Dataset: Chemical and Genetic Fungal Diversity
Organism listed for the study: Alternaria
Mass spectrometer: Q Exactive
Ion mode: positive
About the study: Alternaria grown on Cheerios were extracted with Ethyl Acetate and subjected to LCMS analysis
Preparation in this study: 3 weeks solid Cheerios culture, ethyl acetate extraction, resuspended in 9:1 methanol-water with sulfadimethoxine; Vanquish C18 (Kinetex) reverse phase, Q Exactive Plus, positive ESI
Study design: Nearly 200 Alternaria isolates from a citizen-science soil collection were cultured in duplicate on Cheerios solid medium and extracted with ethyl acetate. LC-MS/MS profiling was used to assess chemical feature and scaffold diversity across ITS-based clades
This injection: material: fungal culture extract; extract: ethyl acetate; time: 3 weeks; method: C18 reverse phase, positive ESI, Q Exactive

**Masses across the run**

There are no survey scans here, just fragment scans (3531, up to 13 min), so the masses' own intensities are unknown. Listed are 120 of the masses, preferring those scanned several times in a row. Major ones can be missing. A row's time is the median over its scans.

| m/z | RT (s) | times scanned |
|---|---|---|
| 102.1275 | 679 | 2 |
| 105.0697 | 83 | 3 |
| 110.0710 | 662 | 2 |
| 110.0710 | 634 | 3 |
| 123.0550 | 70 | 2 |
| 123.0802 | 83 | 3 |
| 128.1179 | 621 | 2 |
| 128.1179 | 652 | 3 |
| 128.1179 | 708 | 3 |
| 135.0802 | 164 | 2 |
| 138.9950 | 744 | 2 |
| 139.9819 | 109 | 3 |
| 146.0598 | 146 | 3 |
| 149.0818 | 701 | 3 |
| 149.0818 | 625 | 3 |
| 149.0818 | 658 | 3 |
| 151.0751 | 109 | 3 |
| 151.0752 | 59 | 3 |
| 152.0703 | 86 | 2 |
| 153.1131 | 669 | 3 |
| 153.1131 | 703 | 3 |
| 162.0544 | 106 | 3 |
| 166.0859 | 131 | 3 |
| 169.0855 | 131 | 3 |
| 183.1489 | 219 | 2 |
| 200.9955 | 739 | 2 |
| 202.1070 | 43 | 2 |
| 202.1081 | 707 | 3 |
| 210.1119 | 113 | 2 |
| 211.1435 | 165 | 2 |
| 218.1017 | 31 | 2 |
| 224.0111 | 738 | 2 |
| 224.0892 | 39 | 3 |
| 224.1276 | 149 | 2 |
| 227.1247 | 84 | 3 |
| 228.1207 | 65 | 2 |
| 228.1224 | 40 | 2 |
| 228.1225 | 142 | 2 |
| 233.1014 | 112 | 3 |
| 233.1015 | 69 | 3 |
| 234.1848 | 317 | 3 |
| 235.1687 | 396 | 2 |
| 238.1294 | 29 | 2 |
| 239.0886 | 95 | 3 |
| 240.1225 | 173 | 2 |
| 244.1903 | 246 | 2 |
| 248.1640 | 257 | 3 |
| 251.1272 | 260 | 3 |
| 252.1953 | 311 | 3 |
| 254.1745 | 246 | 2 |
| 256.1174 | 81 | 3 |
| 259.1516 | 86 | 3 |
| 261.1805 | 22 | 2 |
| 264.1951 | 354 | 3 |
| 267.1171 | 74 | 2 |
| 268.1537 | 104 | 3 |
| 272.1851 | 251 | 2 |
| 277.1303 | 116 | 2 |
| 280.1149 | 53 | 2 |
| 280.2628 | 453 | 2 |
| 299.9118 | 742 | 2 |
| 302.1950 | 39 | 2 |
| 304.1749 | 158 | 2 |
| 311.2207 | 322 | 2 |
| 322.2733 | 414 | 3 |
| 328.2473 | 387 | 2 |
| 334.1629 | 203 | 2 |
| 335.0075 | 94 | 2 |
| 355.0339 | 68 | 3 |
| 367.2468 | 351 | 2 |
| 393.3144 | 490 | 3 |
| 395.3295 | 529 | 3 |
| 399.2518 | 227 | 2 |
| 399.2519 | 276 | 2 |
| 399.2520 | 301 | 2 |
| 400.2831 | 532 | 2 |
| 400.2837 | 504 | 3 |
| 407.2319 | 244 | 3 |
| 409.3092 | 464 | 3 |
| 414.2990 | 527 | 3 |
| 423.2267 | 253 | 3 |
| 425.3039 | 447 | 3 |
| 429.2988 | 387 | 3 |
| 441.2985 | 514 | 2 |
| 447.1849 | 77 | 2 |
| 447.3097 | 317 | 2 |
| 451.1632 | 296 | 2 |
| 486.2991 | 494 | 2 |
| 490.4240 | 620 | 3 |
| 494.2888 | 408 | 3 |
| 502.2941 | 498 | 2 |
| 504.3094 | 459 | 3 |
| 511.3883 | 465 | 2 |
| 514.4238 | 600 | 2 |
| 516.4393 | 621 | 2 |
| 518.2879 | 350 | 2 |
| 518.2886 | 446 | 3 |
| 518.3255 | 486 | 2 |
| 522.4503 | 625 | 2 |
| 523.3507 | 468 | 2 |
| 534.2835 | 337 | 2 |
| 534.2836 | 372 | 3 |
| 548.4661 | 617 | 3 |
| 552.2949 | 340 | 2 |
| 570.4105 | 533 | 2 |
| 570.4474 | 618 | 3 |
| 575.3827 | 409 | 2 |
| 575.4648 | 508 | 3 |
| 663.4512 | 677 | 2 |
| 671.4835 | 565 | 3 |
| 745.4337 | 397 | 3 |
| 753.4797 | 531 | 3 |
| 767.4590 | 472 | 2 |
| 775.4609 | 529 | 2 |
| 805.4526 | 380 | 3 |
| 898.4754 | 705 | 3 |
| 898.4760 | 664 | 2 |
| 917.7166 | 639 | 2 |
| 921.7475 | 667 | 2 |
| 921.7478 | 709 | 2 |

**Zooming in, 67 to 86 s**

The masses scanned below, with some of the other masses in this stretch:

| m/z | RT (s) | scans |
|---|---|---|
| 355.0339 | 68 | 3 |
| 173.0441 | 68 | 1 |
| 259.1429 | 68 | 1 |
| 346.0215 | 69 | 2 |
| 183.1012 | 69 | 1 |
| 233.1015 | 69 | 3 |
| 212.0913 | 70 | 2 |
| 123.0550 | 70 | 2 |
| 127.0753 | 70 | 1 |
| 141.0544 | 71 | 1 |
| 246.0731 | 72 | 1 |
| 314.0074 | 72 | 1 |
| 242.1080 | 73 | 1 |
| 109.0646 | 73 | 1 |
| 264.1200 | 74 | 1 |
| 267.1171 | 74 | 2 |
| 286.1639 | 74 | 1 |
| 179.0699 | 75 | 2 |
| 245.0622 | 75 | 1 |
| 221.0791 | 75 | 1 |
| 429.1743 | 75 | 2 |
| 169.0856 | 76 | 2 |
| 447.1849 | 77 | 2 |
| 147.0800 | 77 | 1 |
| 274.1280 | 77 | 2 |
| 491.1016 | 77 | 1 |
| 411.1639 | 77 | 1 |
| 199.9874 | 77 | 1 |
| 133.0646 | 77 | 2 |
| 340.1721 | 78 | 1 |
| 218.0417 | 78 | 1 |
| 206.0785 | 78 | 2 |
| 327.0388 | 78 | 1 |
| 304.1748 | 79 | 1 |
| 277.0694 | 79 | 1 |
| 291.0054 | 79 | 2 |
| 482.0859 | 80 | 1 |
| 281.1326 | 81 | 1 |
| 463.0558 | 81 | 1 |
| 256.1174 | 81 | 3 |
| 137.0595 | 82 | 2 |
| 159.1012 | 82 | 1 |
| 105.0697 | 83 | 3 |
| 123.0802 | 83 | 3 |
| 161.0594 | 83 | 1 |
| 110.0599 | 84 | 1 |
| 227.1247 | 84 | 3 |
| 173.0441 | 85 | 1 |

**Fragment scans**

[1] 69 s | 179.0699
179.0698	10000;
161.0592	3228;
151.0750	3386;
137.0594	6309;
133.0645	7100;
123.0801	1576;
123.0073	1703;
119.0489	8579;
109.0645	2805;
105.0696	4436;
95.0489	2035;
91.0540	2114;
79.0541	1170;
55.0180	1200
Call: Ion formula C10H11O3+; adduct and structure open. May be an in-source fragment.
Annotated peaks: 55.0180: C3H3O+ | 79.0541: C6H7+ | 91.0540: C7H7+ | 95.0489: C6H7O+ | 105.0696: C8H9+ | 109.0645: C7H9O+ | 119.0489: C8H7O+ | 123.0801: C8H11O+ | 133.0645: C9H9O+ | 137.0594: C8H9O2+ | 151.0750: C9H11O2+ | 161.0592: C10H9O2+ | 179.0698: C10H11O3+ (precursor)

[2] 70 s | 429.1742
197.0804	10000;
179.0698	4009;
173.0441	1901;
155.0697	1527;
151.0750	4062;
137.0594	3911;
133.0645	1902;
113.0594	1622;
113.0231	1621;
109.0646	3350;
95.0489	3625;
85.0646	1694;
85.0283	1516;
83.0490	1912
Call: Ion formula C20H29O10+; adduct and structure open.
Annotated peaks: 83.0490: C5H7O+ | 85.0283: C4H5O2+ | 85.0646: C5H9O+ | 95.0489: C6H7O+ | 109.0646: C7H9O+ | 113.0231: C5H5O3+ | 113.0594: C6H9O2+ | 133.0645: C9H9O+ | 137.0594: C8H9O2+ | 151.0750: C9H11O2+ | 155.0697: C8H11O3+ | 173.0441: C7H9O5+ | 179.0698: C10H11O3+ | 197.0804: C10H13O4+

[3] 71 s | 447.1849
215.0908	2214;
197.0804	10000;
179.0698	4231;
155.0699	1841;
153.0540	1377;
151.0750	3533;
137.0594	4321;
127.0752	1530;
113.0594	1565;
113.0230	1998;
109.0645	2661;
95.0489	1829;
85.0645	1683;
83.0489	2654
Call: Best ion formula, uncertain: C20H31O11+.
Annotated peaks: 83.0489: C5H7O+ | 85.0645: C5H9O+ | 95.0489: C6H7O+ | 109.0645: C7H9O+ | 113.0230: C5H5O3+ | 113.0594: C6H9O2+ | 127.0752: C7H11O2+ | 137.0594: C8H9O2+ | 151.0750: C9H11O2+ | 153.0540: C8H9O3+ | 155.0699: C8H11O3+ | 179.0698: C10H11O3+ | 197.0804: C10H13O4+ | 215.0908: C10H15O5+

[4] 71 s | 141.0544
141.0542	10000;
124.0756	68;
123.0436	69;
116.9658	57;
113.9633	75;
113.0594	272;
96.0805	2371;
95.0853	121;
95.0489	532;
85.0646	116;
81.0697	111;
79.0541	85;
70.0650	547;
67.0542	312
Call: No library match. No confident formula. Mass differences fit CO to 113.0594, CH2O2 to 95.0489, C2H2O3 to 67.0542. Fragments with one fitting formula: 113.0594 C6H9O2+, 95.0489 C6H7O+, 67.0542 C5H7+.

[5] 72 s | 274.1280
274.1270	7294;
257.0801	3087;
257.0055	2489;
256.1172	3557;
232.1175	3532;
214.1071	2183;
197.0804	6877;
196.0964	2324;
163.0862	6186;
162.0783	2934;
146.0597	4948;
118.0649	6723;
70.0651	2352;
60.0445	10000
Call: Ion formula C12H20NO6+; adduct and structure open. This ion alone may not settle the call.
Annotated peaks: 60.0445: C2H6NO+ | 70.0651: C4H8N+ | 118.0649: C8H8N+ | 146.0597: C9H8NO+ | 196.0964: C10H14NO3+ | 197.0804: C10H13O4+ | 214.1071: C10H16NO4+ | 232.1175: C10H18NO5+ | 256.1172: C12H18NO5+ | 274.1270: C12H20NO6+ (precursor)

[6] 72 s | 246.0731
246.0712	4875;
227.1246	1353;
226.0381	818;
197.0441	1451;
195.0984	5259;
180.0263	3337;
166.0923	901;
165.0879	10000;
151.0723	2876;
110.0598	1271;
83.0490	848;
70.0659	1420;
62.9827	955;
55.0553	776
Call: Best ion formula, uncertain: C11H13NNaO4+. This ion alone may not settle the call. Some main peaks are unassigned, so the spectrum may be mixed.

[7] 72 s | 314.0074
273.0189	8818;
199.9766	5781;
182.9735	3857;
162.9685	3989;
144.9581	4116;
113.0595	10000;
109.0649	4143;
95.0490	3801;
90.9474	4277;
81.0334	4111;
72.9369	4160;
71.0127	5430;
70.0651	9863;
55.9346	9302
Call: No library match. No confident formula. Fragments with one fitting formula: 113.0595 C6H9O2+, 109.0649 C7H9O+, 95.0490 C6H7O+, 81.0334 C5H5O+, 71.0127 C3H3O2+, 70.0651 C4H8N+. Commonly read as 70.0651 (proline immonium), though other structures fit.

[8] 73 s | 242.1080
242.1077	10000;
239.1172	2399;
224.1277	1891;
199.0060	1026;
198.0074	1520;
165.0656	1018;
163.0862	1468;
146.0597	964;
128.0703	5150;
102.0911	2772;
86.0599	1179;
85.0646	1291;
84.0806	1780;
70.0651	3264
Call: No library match. No confident formula.

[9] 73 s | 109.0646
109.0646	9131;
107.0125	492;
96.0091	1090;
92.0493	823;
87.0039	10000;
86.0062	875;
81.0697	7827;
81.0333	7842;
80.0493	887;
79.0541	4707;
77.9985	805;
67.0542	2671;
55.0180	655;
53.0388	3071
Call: Ion C7H9O+, likely [M+H]+ of C7H8O; structure open.
Ranked candidates for C7H8O [M+H]+: 0.06 2-Allylfuran, C=CCc1ccco1 | 0.04 3-prop-2-enylfuran, C=CCc1ccoc1 | 0.90 other
Annotated peaks: 53.0388: C4H5+ | 55.0180: C3H3O+ | 67.0542: C5H7+ | 79.0541: C6H7+ | 81.0333: C5H5O+ | 81.0697: C6H9+ | 109.0646: C7H9O+ (precursor)

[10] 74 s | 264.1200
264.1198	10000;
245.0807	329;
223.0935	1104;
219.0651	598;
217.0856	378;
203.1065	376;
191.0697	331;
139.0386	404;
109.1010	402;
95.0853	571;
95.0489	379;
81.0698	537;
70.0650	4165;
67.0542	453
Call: Best ion formula, uncertain: C12H19NNaO4+.
Annotated peaks: 67.0542: C5H7+ | 70.0650: C4H8N+ | 81.0698: C6H9+ | 95.0489: C6H7O+ | 95.0853: C7H11+ | 109.1010: C8H13+ | 139.0386: C7H7O3+ | 191.0697: C11H11O3+ | 223.0935: C10H16NaO4+ | 264.1198: C12H19NNaO4+ (precursor)

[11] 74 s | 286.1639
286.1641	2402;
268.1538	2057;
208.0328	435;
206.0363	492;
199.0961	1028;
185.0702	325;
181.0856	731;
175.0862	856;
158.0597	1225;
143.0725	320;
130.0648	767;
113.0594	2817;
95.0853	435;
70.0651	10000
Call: Ion C14H24NO5+, likely [M+H]+ of C14H23NO5; structure open.
Annotated peaks: 70.0651: C4H8N+ | 95.0853: C7H11+ | 113.0594: C6H9O2+ | 130.0648: C9H8N+ | 181.0856: C10H13O3+ | 199.0961: C10H15O4+ | 268.1538: C14H22NO4+ | 286.1641: C14H24NO5+ (precursor)

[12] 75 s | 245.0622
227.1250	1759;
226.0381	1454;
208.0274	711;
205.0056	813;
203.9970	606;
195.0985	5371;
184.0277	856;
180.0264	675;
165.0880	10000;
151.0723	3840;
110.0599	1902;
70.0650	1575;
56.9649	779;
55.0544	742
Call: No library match. No confident formula. Fragments with one fitting formula: 55.0544 C4H7+.

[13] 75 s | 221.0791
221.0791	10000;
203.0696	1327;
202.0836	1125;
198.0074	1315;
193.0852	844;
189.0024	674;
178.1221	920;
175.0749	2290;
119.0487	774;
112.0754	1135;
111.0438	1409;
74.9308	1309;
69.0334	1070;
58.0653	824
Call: The ion at 111.0438 would be the monomer if this is a proton-bound dimer. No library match. No confident formula. Mass differences fit H2O to 203.0696, CO to 193.0852, CH2O2 to 175.0749. Fragments with one fitting formula: 112.0754 C6H10NO+, 111.0438 C6H7O2+, 69.0334 C4H5O+, 58.0653 C3H8N+.

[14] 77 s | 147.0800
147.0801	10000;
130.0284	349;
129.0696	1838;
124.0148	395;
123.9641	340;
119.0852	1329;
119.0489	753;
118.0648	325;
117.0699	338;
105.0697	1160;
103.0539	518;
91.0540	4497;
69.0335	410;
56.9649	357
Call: Ion formula C10H11O+; adduct and structure open.
Annotated peaks: 69.0335: C4H5O+ | 91.0540: C7H7+ | 103.0539: C8H7+ | 105.0697: C8H9+ | 117.0699: C9H9+ | 119.0489: C8H7O+ | 119.0852: C9H11+ | 129.0696: C10H9+ | 147.0801: C10H11O+ (precursor)

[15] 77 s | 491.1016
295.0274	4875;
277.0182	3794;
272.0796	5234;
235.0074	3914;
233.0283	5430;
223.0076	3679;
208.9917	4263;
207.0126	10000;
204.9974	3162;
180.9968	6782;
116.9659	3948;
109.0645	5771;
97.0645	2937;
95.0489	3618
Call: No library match. No confident formula. Fragments with one fitting formula: 109.0645 C7H9O+, 97.0645 C6H9O+, 95.0489 C6H7O+.

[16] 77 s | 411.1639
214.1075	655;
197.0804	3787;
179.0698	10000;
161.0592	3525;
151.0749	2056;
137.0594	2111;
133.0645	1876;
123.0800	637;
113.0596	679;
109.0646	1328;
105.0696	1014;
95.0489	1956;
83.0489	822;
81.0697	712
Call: Ion formula C20H27O9+; adduct and structure open.
Annotated peaks: 81.0697: C6H9+ | 83.0489: C5H7O+ | 95.0489: C6H7O+ | 105.0696: C8H9+ | 109.0646: C7H9O+ | 113.0596: C6H9O2+ | 123.0800: C8H11O+ | 133.0645: C9H9O+ | 137.0594: C8H9O2+ | 151.0749: C9H11O2+ | 161.0592: C10H9O2+ | 179.0698: C10H11O3+ | 197.0804: C10H13O4+

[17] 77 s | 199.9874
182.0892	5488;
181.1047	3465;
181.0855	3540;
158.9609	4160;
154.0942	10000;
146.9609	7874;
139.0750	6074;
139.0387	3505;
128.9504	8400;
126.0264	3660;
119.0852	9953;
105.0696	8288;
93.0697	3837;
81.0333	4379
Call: Probably not a sample metabolite as such: iron adduct ion, FeC5H8N2O3+. This scan alone may not settle the call.

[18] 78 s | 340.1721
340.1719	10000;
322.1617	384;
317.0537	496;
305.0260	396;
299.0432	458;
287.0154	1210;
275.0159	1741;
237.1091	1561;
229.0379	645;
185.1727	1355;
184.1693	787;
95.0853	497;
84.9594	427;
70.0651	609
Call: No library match. No confident formula. Mass differences fit H2O to 322.1617. Fragments with one fitting formula: 95.0853 C7H11+, 70.0651 C4H8N+. Commonly read as 70.0651 (proline immonium), though other structures fit.

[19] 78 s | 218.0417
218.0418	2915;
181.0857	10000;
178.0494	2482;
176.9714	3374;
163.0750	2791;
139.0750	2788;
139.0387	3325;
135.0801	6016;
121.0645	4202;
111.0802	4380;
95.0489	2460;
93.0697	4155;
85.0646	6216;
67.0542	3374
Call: Ion C9H9NNaO4+, likely [M+Na]+ of C9H9NO4; structure open. This scan alone may not settle the call.
Annotated peaks: 67.0542: C5H7+ | 93.0697: C7H9+ | 95.0489: C6H7O+ | 121.0645: C8H9O+ | 139.0387: C7H7O3+ | 178.0494: C9H8NO3+ | 218.0418: C9H9NNaO4+ (precursor)

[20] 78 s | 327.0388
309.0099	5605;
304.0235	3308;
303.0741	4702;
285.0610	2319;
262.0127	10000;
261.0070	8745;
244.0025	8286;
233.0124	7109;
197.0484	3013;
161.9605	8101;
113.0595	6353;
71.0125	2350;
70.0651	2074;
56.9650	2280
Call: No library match. Formula candidates: C11H11N4O6S+ 0.23. Fragments with one fitting formula: 113.0595 C6H9O2+, 71.0125 C3H3O2+, 70.0651 C4H8N+. Commonly read as 70.0651 (proline immonium), though other structures fit.

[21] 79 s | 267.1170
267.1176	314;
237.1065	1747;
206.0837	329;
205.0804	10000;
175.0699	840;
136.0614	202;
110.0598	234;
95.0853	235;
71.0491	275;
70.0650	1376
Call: Ion C8H16N6NaO3+, likely [M+Na]+ of C8H16N6O3; structure open.
Ranked candidates for C8H16N6O3 [M+Na]+: 0.47 COCN(COC)c1nc(N)nc(NCO)n1 | 0.10 COCNc1nc(NCO)nc(NCOC)n1 | 0.05 COCNc1nc(N)nc(N(CO)COC)n1 | 0.38 other
Annotated peaks: 70.0650: C4H8N+ | 205.0804: C6H10N6NaO+ | 237.1065: C7H14N6NaO2+ | 267.1176: C8H16N6NaO3+ (precursor)

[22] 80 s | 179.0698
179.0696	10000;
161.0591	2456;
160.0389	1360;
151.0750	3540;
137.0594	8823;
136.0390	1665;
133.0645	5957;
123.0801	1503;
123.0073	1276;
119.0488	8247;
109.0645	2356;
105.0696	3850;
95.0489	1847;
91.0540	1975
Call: Ion formula C10H11O3+; adduct and structure open. May be an in-source fragment.
Annotated peaks: 91.0540: C7H7+ | 95.0489: C6H7O+ | 105.0696: C8H9+ | 109.0645: C7H9O+ | 119.0488: C8H7O+ | 123.0801: C8H11O+ | 133.0645: C9H9O+ | 137.0594: C8H9O2+ | 151.0750: C9H11O2+ | 161.0591: C10H9O2+ | 179.0696: C10H11O3+ (precursor)

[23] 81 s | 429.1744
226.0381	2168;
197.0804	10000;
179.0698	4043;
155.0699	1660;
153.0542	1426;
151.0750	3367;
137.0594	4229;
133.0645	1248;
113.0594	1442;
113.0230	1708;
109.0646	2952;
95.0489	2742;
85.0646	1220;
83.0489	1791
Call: Ion formula C20H29O10+; adduct and structure open.
Annotated peaks: 83.0489: C5H7O+ | 85.0646: C5H9O+ | 95.0489: C6H7O+ | 109.0646: C7H9O+ | 113.0230: C5H5O3+ | 113.0594: C6H9O2+ | 133.0645: C9H9O+ | 137.0594: C8H9O2+ | 151.0750: C9H11O2+ | 153.0542: C8H9O3+ | 155.0699: C8H11O3+ | 179.0698: C10H11O3+ | 197.0804: C10H13O4+

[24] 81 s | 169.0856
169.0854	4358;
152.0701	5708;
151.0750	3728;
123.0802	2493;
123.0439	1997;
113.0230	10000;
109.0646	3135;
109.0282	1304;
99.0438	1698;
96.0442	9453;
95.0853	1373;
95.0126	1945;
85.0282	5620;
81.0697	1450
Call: Ion C9H13O3+, likely [M+H]+ of C9H12O3; structure open.
Annotated peaks: 81.0697: C6H9+ | 85.0282: C4H5O2+ | 95.0126: C5H3O2+ | 95.0853: C7H11+ | 99.0438: C5H7O2+ | 109.0282: C6H5O2+ | 109.0646: C7H9O+ | 113.0230: C5H5O3+ | 123.0439: C7H7O2+ | 123.0802: C8H11O+ | 151.0750: C9H11O2+ | 169.0854: C9H13O3+ (precursor)

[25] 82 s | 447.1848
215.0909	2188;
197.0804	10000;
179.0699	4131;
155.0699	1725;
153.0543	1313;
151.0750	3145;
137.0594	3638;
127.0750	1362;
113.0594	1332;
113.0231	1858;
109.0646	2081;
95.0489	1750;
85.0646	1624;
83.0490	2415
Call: Best ion formula, uncertain: C20H31O11+.
Annotated peaks: 83.0490: C5H7O+ | 85.0646: C5H9O+ | 95.0489: C6H7O+ | 109.0646: C7H9O+ | 113.0231: C5H5O3+ | 113.0594: C6H9O2+ | 127.0750: C7H11O2+ | 137.0594: C8H9O2+ | 151.0750: C9H11O2+ | 153.0543: C8H9O3+ | 155.0699: C8H11O3+ | 179.0699: C10H11O3+ | 197.0804: C10H13O4+ | 215.0909: C10H15O5+

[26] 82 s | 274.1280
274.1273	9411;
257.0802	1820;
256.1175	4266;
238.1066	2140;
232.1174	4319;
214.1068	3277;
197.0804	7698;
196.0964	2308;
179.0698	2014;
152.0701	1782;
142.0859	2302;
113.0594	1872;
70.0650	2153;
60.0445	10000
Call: Ion formula C12H20NO6+; adduct and structure open.
Annotated peaks: 60.0445: C2H6NO+ | 70.0650: C4H8N+ | 113.0594: C6H9O2+ | 142.0859: C7H12NO2+ | 152.0701: C8H10NO2+ | 179.0698: C10H11O3+ | 196.0964: C10H14NO3+ | 197.0804: C10H13O4+ | 214.1068: C10H16NO4+ | 232.1174: C10H18NO5+ | 238.1066: C12H16NO4+ | 256.1175: C12H18NO5+ | 274.1273: C12H20NO6+ (precursor)

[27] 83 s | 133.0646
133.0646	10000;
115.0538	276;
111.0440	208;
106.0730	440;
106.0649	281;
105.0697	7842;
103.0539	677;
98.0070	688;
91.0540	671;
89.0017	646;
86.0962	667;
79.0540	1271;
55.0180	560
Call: Comes out with scan 24, and the two masses fit one molecule, C9H12O3, as [M+H]+ there and [M+H-2H2O]+ here. That would make the ion C9H9O+.
Annotated peaks: 55.0180: C3H3O+ | 79.0540: C6H7+ | 91.0540: C7H7+ | 103.0539: C8H7+ | 105.0697: C8H9+ | 133.0646: C9H9O+ (precursor)

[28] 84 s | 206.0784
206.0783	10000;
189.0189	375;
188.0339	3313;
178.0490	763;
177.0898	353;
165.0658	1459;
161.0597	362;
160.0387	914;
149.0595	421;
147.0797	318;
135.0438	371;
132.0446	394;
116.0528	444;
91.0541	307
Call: Best ion formula, uncertain: C9H13NNaO3+. This ion alone may not settle the call.

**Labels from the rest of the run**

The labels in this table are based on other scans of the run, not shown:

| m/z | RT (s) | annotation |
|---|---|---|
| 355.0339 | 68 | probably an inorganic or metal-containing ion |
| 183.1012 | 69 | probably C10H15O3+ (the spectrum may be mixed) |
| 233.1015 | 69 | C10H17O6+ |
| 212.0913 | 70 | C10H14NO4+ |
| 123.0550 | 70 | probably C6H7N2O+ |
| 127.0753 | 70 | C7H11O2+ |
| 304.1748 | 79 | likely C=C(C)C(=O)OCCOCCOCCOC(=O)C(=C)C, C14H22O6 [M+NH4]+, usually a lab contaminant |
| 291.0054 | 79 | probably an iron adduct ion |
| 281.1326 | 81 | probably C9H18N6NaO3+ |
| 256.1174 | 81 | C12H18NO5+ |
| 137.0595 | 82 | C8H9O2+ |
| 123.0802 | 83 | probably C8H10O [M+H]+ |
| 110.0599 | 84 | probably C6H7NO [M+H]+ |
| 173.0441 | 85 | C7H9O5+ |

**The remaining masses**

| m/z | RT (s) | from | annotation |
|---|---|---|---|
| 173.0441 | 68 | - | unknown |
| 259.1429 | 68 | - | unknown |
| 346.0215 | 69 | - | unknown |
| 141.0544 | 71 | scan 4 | unknown |
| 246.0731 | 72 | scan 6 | tentatively C11H13NNaO4+ (the spectrum may be mixed) |
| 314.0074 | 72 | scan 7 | unknown |
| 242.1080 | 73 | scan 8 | unknown |
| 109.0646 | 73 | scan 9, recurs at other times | probably C7H8O [M+H]+ (perhaps background, or a peak's tail) |
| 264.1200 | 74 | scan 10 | tentatively C12H19NNaO4+ |
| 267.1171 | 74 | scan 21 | probably C8H16N6O3 [M+Na]+ |
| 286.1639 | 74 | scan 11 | probably C14H23NO5 [M+H]+ |
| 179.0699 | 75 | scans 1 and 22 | C10H11O3+ |
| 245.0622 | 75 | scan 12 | unknown |
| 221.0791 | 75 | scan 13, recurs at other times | unknown (perhaps background, or a peak's tail) |
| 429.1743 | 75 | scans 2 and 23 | C20H29O10+ |
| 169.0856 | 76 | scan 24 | probably C9H12O3 [M+H]+ |
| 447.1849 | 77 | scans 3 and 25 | tentatively C20H31O11+ |
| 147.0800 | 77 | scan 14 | C10H11O+ |
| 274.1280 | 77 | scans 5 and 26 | probably C12H20NO6+ |
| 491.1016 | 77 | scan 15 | unknown |
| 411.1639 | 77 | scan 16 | C20H27O9+ |
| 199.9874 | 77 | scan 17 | probably an iron adduct ion |
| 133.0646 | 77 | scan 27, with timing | probably [M+H-2H2O]+ of the molecule that gives 169.0856 (C9H12O3) |
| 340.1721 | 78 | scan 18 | unknown |
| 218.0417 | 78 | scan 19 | probably C9H9NO4 [M+Na]+ |
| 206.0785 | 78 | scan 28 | tentatively C9H13NNaO3+ |
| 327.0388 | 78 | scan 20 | unknown |
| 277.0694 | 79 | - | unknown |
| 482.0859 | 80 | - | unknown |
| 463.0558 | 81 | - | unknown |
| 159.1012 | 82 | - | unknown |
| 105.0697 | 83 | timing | probably [M+H-H2O]+ of the molecule that gives 123.0802 (C8H10O) |
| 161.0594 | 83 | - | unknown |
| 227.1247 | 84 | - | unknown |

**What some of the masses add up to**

- At 76 s, 2 masses probably come from one molecule, C9H12O3: 169.0856 [M+H]+ and 133.0646 [M+H-2H2O]+.
- At 83 s, 2 masses probably come from one molecule, C8H10O: 123.0802 [M+H]+ and 105.0697 [M+H-H2O]+.